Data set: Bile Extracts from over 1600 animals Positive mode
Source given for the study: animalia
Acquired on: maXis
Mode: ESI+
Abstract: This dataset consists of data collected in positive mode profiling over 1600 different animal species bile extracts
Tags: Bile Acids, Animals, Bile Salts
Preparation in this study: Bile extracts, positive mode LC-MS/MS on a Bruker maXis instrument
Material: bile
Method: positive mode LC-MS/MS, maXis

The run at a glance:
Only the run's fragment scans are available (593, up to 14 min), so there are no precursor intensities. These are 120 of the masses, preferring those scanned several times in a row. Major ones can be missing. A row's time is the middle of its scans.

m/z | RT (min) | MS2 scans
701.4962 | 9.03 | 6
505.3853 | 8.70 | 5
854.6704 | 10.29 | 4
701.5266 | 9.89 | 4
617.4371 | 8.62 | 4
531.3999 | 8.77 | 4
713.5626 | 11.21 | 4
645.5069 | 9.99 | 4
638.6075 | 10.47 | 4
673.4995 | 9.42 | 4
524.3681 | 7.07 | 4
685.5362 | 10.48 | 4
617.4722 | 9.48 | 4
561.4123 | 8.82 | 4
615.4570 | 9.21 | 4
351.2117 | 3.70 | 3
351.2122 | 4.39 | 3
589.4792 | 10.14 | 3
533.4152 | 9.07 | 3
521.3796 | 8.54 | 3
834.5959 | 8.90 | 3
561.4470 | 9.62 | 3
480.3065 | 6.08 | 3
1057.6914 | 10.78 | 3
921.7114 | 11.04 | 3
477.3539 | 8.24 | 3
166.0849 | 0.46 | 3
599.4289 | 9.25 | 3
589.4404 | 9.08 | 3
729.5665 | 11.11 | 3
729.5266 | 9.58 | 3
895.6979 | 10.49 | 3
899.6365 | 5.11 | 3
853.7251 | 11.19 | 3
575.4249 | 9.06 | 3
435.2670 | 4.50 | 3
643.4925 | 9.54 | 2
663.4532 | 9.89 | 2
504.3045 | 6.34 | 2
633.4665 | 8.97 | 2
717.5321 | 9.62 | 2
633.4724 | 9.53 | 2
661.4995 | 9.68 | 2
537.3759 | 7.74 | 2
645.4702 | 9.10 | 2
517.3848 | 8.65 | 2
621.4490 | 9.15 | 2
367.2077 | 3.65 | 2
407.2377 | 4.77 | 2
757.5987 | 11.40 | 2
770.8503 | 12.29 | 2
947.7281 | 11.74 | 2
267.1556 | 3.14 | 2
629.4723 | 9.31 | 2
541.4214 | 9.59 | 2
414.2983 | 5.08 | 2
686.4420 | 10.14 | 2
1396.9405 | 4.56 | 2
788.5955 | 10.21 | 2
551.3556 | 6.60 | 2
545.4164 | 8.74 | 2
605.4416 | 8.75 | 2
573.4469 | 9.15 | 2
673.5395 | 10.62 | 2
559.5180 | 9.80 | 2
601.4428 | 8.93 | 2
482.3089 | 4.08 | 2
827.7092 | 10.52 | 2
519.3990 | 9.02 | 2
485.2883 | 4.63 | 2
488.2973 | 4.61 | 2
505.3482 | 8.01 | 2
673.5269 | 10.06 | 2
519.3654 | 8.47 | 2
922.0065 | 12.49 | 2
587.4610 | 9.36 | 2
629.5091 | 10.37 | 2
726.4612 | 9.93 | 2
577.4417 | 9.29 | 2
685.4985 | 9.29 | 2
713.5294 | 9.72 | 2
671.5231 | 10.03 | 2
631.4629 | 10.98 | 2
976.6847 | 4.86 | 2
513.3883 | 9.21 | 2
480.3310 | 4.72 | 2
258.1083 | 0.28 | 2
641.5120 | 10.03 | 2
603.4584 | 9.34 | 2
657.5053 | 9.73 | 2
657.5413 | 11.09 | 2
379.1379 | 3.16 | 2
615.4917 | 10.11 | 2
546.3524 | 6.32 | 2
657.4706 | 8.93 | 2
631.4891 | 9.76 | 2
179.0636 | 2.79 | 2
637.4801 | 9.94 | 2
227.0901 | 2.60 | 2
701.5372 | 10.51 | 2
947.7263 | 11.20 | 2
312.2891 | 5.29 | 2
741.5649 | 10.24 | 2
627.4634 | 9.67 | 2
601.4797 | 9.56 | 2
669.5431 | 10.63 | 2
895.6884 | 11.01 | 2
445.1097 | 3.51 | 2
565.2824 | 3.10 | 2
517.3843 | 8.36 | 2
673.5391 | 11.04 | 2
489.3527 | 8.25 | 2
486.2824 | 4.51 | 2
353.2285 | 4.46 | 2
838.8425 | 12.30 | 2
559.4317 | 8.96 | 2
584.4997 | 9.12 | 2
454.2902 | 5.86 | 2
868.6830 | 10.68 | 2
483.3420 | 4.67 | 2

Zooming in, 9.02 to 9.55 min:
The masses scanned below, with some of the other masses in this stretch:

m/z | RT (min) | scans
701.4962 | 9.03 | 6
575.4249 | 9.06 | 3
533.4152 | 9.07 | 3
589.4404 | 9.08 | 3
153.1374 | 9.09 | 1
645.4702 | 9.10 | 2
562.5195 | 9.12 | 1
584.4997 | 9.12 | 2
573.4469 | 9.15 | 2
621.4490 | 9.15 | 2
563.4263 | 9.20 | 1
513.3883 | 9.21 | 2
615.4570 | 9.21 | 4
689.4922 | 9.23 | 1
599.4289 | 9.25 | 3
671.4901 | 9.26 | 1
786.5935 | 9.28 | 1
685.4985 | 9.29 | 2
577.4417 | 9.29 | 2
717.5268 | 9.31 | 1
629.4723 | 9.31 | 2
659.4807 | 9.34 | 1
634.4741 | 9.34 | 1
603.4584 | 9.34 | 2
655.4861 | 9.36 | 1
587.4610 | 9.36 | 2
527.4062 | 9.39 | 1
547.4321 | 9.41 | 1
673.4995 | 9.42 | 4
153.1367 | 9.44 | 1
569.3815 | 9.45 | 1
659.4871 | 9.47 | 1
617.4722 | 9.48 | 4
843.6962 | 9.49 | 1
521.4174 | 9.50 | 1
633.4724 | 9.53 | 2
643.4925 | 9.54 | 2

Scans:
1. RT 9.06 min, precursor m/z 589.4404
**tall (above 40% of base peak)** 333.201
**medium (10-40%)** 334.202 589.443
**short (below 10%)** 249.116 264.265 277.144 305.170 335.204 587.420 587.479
Tentative composition C34H62NaO6+. This ion alone may not settle the call. Estimated probability 0.83.
Peaks: 305.170 C16H26NaO4+; 333.201 C18H30NaO4+; 589.443 precursor

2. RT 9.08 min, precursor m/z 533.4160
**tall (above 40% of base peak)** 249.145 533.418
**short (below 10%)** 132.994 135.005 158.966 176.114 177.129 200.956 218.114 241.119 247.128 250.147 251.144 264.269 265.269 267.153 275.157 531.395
Tentative composition C31H58NaO5+. A better scan would help confirm this. Estimated probability 0.69.
Peaks: 135.005 C5H4NaO3+; 177.129 C12H17O+; 247.128 C13H20NaO3+; 249.145 C13H22NaO3+; 533.418 precursor

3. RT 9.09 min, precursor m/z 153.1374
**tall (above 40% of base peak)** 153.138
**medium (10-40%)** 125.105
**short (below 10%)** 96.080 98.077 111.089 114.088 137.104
Composition C9H17N2+; not identified further. A better scan would help confirm this.

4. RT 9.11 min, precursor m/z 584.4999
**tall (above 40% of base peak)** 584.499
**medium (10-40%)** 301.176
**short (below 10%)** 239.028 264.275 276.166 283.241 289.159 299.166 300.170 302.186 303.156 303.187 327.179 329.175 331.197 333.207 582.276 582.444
Tentative composition C38H66NO3+. A better scan would help confirm this.

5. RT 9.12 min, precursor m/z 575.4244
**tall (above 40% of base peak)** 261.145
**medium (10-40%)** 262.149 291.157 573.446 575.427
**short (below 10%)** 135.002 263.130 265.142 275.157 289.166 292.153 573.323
C33H60NaO6+; most likely C33H60O6 as [M+Na]+. No structure assigned. A better scan would help confirm this. Estimated probability 0.70.
Possible structures for C33H60O6 [M+Na]+ (probability): tris(2-ethylhexyl) cyclohexane-1,2,4-tricarboxylate, CCCCC(CC)COC(=O)C1CCC(C(=O)OCC(CC)CCCC)C(C(=O)OCC(CC)CCCC)C1, p=0.19; tris(2-ethylhexyl) cyclohexane-1,3,5-tricarboxylate, CCCCC(CC)COC(=O)C1CC(C(=O)OCC(CC)CCCC)CC(C(=O)OCC(CC)CCCC)C1, p=0.06; none of these, p=0.75
Peaks: 261.145 C14H22NaO3+; 575.427 precursor

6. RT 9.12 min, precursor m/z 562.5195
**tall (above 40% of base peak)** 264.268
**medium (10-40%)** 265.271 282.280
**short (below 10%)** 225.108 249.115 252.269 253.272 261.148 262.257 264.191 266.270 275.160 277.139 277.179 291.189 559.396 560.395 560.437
Lipid: Cer 18:1;O2/18:2 (C36H67NO3, [M+H]+). Double-bond positions are not determined.
Peaks: 252.269 C17H34N+; 264.268 C18H34N+; 282.280 C18H36NO+

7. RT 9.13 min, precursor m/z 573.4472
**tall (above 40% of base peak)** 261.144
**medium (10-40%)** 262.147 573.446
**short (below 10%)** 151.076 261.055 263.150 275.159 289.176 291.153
Tentative composition C34H62NaO5+. A better scan would help confirm this. Estimated probability 0.74.
Peaks: 261.144 C14H22NaO3+; 275.159 C15H24NaO3+; 573.446 precursor

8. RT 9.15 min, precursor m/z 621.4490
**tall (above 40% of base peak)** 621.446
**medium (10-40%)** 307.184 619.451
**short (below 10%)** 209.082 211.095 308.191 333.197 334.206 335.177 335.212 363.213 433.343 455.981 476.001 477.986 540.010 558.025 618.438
Tentative composition C38H62NaO5+. This ion alone may not settle the call.

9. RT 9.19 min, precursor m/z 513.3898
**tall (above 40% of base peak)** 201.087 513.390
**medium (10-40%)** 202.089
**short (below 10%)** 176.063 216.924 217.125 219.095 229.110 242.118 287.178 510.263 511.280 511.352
Tentative composition C28H53N2O6+. A better scan would help confirm this. Estimated probability 0.76.
Peaks: 201.087 C8H13N2O4+; 513.390 precursor

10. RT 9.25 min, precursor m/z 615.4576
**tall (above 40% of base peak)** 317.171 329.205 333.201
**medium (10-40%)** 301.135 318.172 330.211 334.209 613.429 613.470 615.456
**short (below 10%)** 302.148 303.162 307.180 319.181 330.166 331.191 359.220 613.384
Tentative composition C36H64NaO6+.

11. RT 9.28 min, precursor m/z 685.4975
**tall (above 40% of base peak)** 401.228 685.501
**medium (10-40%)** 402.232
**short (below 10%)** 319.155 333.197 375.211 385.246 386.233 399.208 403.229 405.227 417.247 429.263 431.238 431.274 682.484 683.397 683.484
Tentative composition C40H70NaO7+. Estimated probability 0.64.
Peaks: 401.228 C22H34NaO5+; 685.501 precursor

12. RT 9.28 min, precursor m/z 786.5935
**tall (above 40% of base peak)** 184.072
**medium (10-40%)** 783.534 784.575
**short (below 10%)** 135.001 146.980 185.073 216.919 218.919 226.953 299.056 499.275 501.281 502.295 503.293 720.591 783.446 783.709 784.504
Tentative composition C44H85NO8P+. A better scan would help confirm this. Estimated probability 0.84.
Peaks: 184.072 C5H15NO4P+

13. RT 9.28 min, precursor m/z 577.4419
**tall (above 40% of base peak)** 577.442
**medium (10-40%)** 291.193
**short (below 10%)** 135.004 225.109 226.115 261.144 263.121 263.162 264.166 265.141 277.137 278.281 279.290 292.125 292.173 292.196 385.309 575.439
Tentative composition C35H61O6+. A better scan would help confirm this.

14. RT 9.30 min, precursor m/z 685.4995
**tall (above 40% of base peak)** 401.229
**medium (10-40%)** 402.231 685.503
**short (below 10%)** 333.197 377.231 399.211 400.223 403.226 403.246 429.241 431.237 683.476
Tentative composition C40H70NaO7+. Estimated probability 0.64.
Peaks: 401.229 C22H34NaO5+; 685.503 precursor

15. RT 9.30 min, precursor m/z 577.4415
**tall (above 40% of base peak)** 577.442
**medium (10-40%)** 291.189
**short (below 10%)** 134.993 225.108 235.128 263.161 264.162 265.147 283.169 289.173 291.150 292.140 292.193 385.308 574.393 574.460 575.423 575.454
Tentative composition C35H61O6+. A better scan would help confirm this.

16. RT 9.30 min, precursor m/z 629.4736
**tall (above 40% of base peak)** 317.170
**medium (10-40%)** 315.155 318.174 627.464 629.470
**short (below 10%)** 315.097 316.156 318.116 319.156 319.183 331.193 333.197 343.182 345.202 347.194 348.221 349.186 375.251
Tentative composition C37H66NaO6+. A better scan would help confirm this. Estimated probability 0.75.
Peaks: 315.155 C17H24NaO4+; 317.170 C17H26NaO4+; 345.202 C19H30NaO4+; 629.470 precursor

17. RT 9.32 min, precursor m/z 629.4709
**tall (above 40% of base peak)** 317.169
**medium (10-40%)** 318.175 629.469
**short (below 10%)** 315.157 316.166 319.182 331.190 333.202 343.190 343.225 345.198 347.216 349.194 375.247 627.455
Tentative composition C37H66NaO6+. A better scan would help confirm this. Estimated probability 0.72.
Peaks: 317.169 C17H26NaO4+; 629.469 precursor

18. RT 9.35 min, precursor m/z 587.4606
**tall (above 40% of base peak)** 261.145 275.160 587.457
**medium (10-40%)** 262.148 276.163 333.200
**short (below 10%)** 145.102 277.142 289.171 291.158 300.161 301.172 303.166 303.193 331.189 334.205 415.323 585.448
Tentative composition C35H64NaO5+. Estimated probability 0.59.
Possible structures for C35H64O5 [M+Na]+ (probability): CCCCCCCCCCCCCCCCC(O)C1CCC(C(O)CCCCCCCCC2=CC(C)OC2=O)O1, p=0.08; CCCCCCCCCCCCCCCCCCC(O)C1CCC(C(O)CCCCCCC2=CC(C)OC2=O)O1, p=0.07; CCCCCCCCCCCC(O)C1CCC(C(O)CCCCCCCCCCCCCC2=CC(C)OC2=O)O1, p=0.04; CCCCCCCCCCCCCC(O)C1CCC(C(O)CCCCCCCCCCCC2=CC(C)OC2=O)O1, p=0.04; none of these, p=0.77
Peaks: 261.145 C14H22NaO3+; 275.160 C15H24NaO3+; 331.189 C18H28NaO4+; 333.200 C18H30NaO4+; 587.457 precursor

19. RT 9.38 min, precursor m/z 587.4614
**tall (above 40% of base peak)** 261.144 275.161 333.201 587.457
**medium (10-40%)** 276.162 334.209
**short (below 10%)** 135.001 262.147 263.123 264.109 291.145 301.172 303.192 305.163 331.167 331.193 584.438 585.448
Tentative composition C35H64NaO5+. Estimated probability 0.59.
Possible structures for C35H64O5 [M+Na]+ (probability): CCCCCCCCCCCCCCCCC(O)C1CCC(C(O)CCCCCCCCC2=CC(C)OC2=O)O1, p=0.08; CCCCCCCCCCCCCCCCCCC(O)C1CCC(C(O)CCCCCCC2=CC(C)OC2=O)O1, p=0.07; CCCCCCCCCCCC(O)C1CCC(C(O)CCCCCCCCCCCCCC2=CC(C)OC2=O)O1, p=0.04; CCCCCCCCCCCCCC(O)C1CCC(C(O)CCCCCCCCCCCC2=CC(C)OC2=O)O1, p=0.04; none of these, p=0.77
Peaks: 261.144 C14H22NaO3+; 263.123 C13H20NaO4+; 275.161 C15H24NaO3+; 333.201 C18H30NaO4+; 587.457 precursor

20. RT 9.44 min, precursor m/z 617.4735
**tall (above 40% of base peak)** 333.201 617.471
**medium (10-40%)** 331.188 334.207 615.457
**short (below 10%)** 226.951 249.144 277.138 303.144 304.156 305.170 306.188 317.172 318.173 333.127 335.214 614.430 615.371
Tentative composition C36H66NaO6+. This ion alone may not settle the call. Estimated probability 0.67.
Peaks: 249.144 C13H22NaO3+; 305.170 C16H26NaO4+; 333.201 C18H30NaO4+; 617.471 precursor

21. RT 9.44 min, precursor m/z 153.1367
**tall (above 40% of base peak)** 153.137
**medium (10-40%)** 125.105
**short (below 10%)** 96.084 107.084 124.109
Composition C9H17N2+; not identified further. A better scan would help confirm this.

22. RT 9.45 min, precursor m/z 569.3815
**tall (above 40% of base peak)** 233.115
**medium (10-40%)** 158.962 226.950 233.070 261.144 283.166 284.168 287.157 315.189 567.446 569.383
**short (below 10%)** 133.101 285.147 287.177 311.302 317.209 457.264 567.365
Tentative composition C33H54NaO6+. This ion alone may not settle the call. Estimated probability 0.65.
Peaks: 133.101 C10H13+; 261.144 C14H22NaO3+; 569.383 precursor

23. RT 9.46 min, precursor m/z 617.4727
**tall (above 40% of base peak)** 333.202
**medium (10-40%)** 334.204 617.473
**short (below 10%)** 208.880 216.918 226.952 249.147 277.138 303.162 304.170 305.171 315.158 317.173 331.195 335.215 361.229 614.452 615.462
Tentative composition C36H66NaO6+. This ion alone may not settle the call. Estimated probability 0.52.
Peaks: 305.171 C16H26NaO4+; 333.202 C18H30NaO4+; 617.473 precursor

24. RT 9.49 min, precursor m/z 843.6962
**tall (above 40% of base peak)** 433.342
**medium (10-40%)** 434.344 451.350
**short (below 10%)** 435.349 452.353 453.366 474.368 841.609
Tentative composition C58H92NaO2+. Estimated probability 0.85.
Peaks: 451.350 C29H48NaO2+

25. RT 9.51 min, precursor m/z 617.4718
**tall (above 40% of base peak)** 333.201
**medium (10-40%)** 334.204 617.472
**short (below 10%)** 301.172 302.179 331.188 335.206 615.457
Ranked ion formulas (unconfirmed): C33H65N2O8+ 0.10.

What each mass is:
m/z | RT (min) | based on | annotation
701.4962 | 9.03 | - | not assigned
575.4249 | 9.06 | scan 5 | probably C33H60O6 [M+Na]+
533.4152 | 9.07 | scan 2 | tentatively C31H58NaO5+
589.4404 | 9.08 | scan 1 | tentatively C34H62NaO6+
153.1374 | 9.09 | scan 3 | probably C9H17N2+
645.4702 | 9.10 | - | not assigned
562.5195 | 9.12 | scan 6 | Cer 18:1;O2/18:2, C36H67NO3 [M+H]+
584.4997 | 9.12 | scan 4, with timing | tentatively C38H66NO3+, though it may just be [M+Na]+ of the molecule that gives 562.5195 (Cer 18:1;O2/18:2)
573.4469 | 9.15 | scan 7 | tentatively C34H62NaO5+
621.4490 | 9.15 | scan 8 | tentatively C38H62NaO5+
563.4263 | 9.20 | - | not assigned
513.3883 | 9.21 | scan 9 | tentatively C28H53N2O6+
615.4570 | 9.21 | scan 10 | tentatively C36H64NaO6+
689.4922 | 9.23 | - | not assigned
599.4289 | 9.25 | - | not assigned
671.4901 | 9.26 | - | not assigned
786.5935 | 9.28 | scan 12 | tentatively C44H85NO8P+
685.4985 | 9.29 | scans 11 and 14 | tentatively C40H70NaO7+
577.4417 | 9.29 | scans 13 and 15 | tentatively C35H61O6+
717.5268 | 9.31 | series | probably a PEG-type polymer or detergent, one of a series 44.026 Da apart in neutral mass
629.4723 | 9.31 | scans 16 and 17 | tentatively C37H66NaO6+, in a PEG-type series, so probably a contaminant
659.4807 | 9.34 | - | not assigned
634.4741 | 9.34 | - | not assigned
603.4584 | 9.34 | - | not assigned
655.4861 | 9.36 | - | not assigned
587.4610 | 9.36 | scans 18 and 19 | tentatively C35H64NaO5+
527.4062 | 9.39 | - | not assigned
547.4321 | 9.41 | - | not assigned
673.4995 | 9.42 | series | probably a PEG-type polymer or detergent, one of a series 44.026 Da apart in neutral mass
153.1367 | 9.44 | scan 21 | probably C9H17N2+
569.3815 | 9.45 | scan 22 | tentatively C33H54NaO6+
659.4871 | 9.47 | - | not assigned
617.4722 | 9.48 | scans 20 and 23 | tentatively C36H66NaO6+
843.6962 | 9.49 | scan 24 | tentatively C58H92NaO2+
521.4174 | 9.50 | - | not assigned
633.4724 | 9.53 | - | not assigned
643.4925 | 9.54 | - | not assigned